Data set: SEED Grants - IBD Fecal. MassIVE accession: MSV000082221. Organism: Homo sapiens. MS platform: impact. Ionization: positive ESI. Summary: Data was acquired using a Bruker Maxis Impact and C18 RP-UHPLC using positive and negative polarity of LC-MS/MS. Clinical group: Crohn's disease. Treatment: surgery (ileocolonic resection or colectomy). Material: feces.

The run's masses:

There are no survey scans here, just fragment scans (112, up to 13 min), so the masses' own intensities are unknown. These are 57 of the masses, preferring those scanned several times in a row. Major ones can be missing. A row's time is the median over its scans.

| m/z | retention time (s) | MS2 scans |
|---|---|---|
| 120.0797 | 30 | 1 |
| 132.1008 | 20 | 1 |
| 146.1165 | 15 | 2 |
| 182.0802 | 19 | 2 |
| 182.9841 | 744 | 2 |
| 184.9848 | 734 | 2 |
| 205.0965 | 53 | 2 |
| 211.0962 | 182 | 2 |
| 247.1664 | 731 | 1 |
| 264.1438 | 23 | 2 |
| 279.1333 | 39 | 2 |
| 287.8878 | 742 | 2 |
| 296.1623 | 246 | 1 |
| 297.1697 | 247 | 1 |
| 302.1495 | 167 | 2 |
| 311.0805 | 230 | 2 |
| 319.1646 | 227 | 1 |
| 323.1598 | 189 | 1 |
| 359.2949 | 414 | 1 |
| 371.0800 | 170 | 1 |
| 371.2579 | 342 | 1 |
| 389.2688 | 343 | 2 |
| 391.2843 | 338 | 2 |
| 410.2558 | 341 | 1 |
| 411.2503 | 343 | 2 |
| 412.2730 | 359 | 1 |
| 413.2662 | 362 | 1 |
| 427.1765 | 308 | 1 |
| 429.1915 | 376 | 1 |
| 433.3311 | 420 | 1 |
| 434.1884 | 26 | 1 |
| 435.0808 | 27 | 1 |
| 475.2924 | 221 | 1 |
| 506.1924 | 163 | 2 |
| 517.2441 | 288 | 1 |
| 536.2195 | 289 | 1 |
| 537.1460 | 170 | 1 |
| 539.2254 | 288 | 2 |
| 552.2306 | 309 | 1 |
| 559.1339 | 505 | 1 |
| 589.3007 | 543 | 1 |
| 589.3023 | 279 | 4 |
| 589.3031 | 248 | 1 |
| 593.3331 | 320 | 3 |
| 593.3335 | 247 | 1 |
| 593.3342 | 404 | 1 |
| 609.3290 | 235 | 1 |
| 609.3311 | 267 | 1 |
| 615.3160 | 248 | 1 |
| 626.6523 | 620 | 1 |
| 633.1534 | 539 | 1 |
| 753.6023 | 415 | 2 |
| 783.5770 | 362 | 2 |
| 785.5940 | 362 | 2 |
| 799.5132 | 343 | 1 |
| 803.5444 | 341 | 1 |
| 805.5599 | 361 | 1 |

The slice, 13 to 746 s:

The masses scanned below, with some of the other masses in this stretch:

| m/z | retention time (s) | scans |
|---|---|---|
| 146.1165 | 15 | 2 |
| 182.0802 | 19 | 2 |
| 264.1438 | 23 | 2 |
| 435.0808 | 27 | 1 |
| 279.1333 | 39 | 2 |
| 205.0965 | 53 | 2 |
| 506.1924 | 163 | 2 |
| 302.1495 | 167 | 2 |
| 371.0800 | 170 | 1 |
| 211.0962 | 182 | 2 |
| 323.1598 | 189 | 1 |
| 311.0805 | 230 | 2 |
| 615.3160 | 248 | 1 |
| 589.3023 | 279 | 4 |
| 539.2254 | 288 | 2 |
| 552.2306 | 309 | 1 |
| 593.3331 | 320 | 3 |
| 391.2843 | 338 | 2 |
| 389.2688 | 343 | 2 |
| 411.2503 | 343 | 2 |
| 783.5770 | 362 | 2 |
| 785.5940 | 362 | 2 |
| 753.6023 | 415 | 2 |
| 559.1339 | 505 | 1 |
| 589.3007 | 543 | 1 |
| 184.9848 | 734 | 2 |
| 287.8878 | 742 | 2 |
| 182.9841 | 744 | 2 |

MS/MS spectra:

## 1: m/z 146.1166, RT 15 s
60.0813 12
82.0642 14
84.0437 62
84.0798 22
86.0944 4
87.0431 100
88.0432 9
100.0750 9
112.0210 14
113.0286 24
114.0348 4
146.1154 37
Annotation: [M]+ of C7H16NO2; best candidate, uncertain: Acetylcholine, CC(=O)OCC[N+](C)(C)C.
Assigned peaks:
146.1154 precursor
100.0750 C5H10NO+ loss of C2H6O
87.0431 C4H7O2+ loss of C3H9N
84.0798 C5H10N+ loss of C2H6O2
84.0437 C4H6NO+
82.0642 C5H8N+
60.0813 C3H10N+ loss of C4H6O2
Chance of each structure for C7H16NO2 [M]+:
Acetylcholine, CC(=O)OCC[N+](C)(C)C, p=0.53
Deoxycarnitine, C[N+](C)(C)CCCC(=O)O, p=0.09
none of these, p=0.38

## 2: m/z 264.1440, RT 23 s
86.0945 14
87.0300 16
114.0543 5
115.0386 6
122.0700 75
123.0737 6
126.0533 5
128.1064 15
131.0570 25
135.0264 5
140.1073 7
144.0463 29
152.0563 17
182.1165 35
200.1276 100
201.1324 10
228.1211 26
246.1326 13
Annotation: Ion C11H22NO6+, likely [M+H]+ of C11H21NO6; structure open.
Assigned peaks:
246.1326 C11H20NO5+ loss of H2O
228.1211 C11H18NO4+ loss of 2 H2O
200.1276 C10H18NO3+ loss of CH2O2 + H2O
182.1165 C10H16NO2+
128.1064 C7H14NO+
126.0533 C6H8NO2+
115.0386 C5H7O3+
114.0543 C5H8NO2+
Chance of each structure for C11H21NO6 [M+H]+:
CC(C)CC(NCC(=O)C(O)C(O)CO)C(=O)O, p=0.13
none of these, p=0.87

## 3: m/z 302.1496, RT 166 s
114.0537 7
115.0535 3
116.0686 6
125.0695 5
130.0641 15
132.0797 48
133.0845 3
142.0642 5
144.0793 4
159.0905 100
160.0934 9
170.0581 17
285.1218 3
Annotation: [M+H]+ of C16H19N3O3; probably trp-pro, NC(Cc1c[nH]c2ccccc12)C(=O)N1CCCC1C(=O)O or a near isomer.
Assigned peaks:
170.0581 C11H8NO+
159.0905 C10H11N2+
142.0642 C10H8N+
132.0797 C9H10N+
130.0641 C9H8N+
125.0695 C6H9N2O+
114.0537 C5H8NO2+

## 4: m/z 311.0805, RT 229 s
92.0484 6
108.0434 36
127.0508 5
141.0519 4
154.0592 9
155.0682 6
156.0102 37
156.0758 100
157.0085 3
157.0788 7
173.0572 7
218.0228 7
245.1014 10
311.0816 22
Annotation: Likely Sulfadimethoxine, COc1cc(NS(=O)(=O)c2ccc(N)cc2)nc(OC)n1 (C12H14N4O4S, [M+H]+).
Assigned peaks:
311.0816 precursor
245.1014 C12H13N4O2+ loss of H2O2S
156.0758 C6H10N3O2+ from *Nc1cc(OC)nc(OC)n1
156.0102 C6H6NO2S+ from *S(=O)(=O)c1ccc(N)cc1
154.0592 C6H8N3O2+ from *Nc1cc(OC)nc(OC)n1
108.0434 C6H6NO+
92.0484 C6H6N+ from *c1ccc(N)cc1
Chance of each structure for C12H14N4O4S [M+H]+:
Sulfadimethoxine, COc1cc(NS(=O)(=O)c2ccc(N)cc2)nc(OC)n1, p=0.79
sulphamoprine, COc1cc(OC)nc(NS(=O)(=O)c2ccc(N)cc2)n1, p=0.09
Sulfadoxine, COc1ncnc(NS(=O)(=O)c2ccc(N)cc2)c1OC, p=0.05
none of these, p=0.07

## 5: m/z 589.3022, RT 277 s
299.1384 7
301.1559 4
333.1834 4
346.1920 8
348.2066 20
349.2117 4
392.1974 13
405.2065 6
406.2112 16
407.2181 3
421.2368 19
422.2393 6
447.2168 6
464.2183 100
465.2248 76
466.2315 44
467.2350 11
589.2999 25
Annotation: Ion C33H41N4O6+, likely [M+H]+ of C33H40N4O6; structure open.
Assigned peaks:
589.2999 precursor
466.2315 C26H32N3O5+
465.2248 C28H33O6+
464.2183 C31H30NO3+
421.2368 C28H29N4+
392.1974 C28H26NO+
348.2066 C24H28O2+•
333.1834 C23H25O2+
301.1559 C22H21O+
299.1384 C17H19N2O3+
Chance of each structure for C33H40N4O6 [M+H]+:
CC=C1C(=CC2=NC(=Cc3[nH]c(CC4NC(=O)C(CC)=C4C)c(C)c3CCC(=O)O)C(CCC(=O)O)=C2C)NC(=O)C1C (in silico), p=0.13
none of these, p=0.87

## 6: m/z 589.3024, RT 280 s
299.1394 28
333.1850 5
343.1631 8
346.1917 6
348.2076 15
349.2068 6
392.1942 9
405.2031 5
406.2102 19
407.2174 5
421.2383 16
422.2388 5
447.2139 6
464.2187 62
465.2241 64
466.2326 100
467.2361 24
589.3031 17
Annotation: Ion C33H41N4O6+, likely [M+H]+ of C33H40N4O6; structure open.
Assigned peaks:
589.3031 precursor
465.2241 C28H33O6+
464.2187 C31H30NO3+
447.2139 C28H31O5+
421.2383 C30H31NO+•
406.2102 C24H28N3O3+
405.2031 C26H29O4+
392.1942 C23H26N3O3+
349.2068 C14H29N4O6+
348.2076 C24H28O2+•
343.1631 C19H23N2O4+
299.1394 C20H17N3+•
Chance of each structure for C33H40N4O6 [M+H]+:
CC=C1C(=CC2=NC(=Cc3[nH]c(CC4NC(=O)C(CC)=C4C)c(C)c3CCC(=O)O)C(CCC(=O)O)=C2C)NC(=O)C1C (in silico), p=0.13
none of these, p=0.87

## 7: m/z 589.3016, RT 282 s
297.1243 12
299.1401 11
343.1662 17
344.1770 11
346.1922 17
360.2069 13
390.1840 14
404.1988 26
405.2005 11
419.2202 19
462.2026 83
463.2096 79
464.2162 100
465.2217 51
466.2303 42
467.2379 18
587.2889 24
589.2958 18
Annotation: Ion C33H41N4O6+, likely [M+H]+ of C33H40N4O6; structure open. This scan alone may not settle the call.
Assigned peaks:
466.2303 C26H32N3O5+
463.2096 C28H31O6+
462.2026 C31H28NO3+
419.2202 C27H31O4+
360.2069 C25H28O2+•
343.1662 C24H23O2+
299.1401 C22H19O+
297.1243 C22H17O+
Chance of each structure for C33H40N4O6 [M+H]+:
CC=C1C(=CC2=NC(=Cc3[nH]c(CC4NC(=O)C(CC)=C4C)c(C)c3CCC(=O)O)C(CCC(=O)O)=C2C)NC(=O)C1C (in silico), p=0.12
none of these, p=0.88

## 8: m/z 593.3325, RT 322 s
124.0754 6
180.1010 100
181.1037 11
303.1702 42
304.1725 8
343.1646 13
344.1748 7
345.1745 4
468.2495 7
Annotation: [M+H]+ of C33H44N4O6; best candidate, uncertain: Urobilinogen, CCC1=C(C)C(Cc2[nH]c(Cc3[nH]c(CC4NC(=O)C(C)=C4CC)c(C)c3CCC(=O)O)c(CCC(=O)O)c2C)NC1=O. Class: Tetrapyrroles and derivatives.
Assigned peaks:
468.2495 C31H34NO3+
343.1646 C22H21N3O+•
303.1702 C20H21N3+•
180.1010 C10H14NO2+
124.0754 C7H10NO+
Chance of each structure for C33H44N4O6 [M+H]+:
Urobilinogen, CCC1=C(C)C(Cc2[nH]c(Cc3[nH]c(CC4NC(=O)C(C)=C4CC)c(C)c3CCC(=O)O)c(CCC(=O)O)c2C)NC1=O, p=0.65
CCC1=C(C)C(Cc2[nH]c(Cc3[nH]c(CC4NC(=O)C(CC)=C4C)c(C)c3CCC(=O)O)c(CCC(=O)O)c2C)NC1=O, p=0.06
none of these, p=0.29

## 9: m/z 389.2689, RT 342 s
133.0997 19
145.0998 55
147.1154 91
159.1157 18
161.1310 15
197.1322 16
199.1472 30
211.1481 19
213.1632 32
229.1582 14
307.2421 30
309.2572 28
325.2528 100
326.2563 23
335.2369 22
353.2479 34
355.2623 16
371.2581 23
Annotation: The ion is C24H37O4+. Class: Steroids and steroid derivatives.
Assigned peaks:
229.1582 C16H21O+
213.1632 C16H21+
199.1472 C15H19+
161.1310 C12H17+
159.1157 C12H15+
147.1154 C11H15+
145.0998 C11H13+
133.0997 C10H13+

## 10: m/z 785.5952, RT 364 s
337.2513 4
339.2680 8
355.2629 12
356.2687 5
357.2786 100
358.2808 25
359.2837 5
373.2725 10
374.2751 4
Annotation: The ion is C48H81O8+. This scan alone may not settle the call.

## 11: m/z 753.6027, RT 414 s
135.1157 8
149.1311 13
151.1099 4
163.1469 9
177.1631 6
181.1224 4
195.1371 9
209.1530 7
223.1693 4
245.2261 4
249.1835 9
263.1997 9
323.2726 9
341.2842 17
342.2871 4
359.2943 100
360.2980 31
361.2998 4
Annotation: The ion is C48H81O6+.

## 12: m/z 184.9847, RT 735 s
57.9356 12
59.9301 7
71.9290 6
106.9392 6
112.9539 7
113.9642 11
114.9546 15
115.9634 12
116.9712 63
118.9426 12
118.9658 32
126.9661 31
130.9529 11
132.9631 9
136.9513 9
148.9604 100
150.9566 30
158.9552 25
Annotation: Likely inorganic or metal-containing ion.

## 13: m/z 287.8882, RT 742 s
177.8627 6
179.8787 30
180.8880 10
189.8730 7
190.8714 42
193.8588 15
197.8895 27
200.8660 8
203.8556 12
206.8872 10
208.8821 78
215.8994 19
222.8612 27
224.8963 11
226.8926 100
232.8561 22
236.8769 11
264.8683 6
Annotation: Likely inorganic or metal-containing ion.

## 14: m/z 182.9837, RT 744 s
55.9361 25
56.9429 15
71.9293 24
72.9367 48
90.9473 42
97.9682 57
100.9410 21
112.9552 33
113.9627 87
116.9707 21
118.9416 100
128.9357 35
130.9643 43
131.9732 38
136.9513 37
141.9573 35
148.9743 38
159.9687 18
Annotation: Likely inorganic or metal-containing ion.

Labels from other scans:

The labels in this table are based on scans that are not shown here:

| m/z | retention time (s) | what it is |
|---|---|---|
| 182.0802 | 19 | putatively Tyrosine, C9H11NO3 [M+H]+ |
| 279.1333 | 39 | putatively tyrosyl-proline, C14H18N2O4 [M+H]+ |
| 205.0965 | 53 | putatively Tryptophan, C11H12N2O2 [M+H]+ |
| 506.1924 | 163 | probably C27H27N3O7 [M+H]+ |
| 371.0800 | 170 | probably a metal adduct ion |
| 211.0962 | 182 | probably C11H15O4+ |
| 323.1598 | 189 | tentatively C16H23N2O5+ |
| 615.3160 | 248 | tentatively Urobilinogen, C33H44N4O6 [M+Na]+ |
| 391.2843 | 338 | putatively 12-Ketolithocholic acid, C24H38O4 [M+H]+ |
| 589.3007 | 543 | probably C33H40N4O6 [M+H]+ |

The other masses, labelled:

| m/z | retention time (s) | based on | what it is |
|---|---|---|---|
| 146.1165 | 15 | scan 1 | tentatively Acetylcholine, C7H16NO2 [M]+ |
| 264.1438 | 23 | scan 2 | probably C11H21NO6 [M+H]+ |
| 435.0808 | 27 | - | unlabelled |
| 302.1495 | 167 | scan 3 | likely trp-pro or an isomer, C16H19N3O3 [M+H]+ |
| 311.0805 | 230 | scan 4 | likely Sulfadimethoxine, C12H14N4O4S [M+H]+, often an added standard |
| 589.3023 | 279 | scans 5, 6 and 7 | probably C33H40N4O6 [M+H]+ |
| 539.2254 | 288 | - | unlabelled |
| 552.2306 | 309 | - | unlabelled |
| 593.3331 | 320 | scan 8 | tentatively Urobilinogen, C33H44N4O6 [M+H]+ |
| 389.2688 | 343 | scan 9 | C24H37O4+ |
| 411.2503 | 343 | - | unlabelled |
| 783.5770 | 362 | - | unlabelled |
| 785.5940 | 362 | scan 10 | probably C48H81O8+ |
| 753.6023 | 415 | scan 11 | probably C48H81O6+ |
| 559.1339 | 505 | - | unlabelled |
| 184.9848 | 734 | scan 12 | probably an inorganic or metal-containing ion |
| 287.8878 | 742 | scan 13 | probably an inorganic or metal-containing ion |
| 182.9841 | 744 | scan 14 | probably an inorganic or metal-containing ion |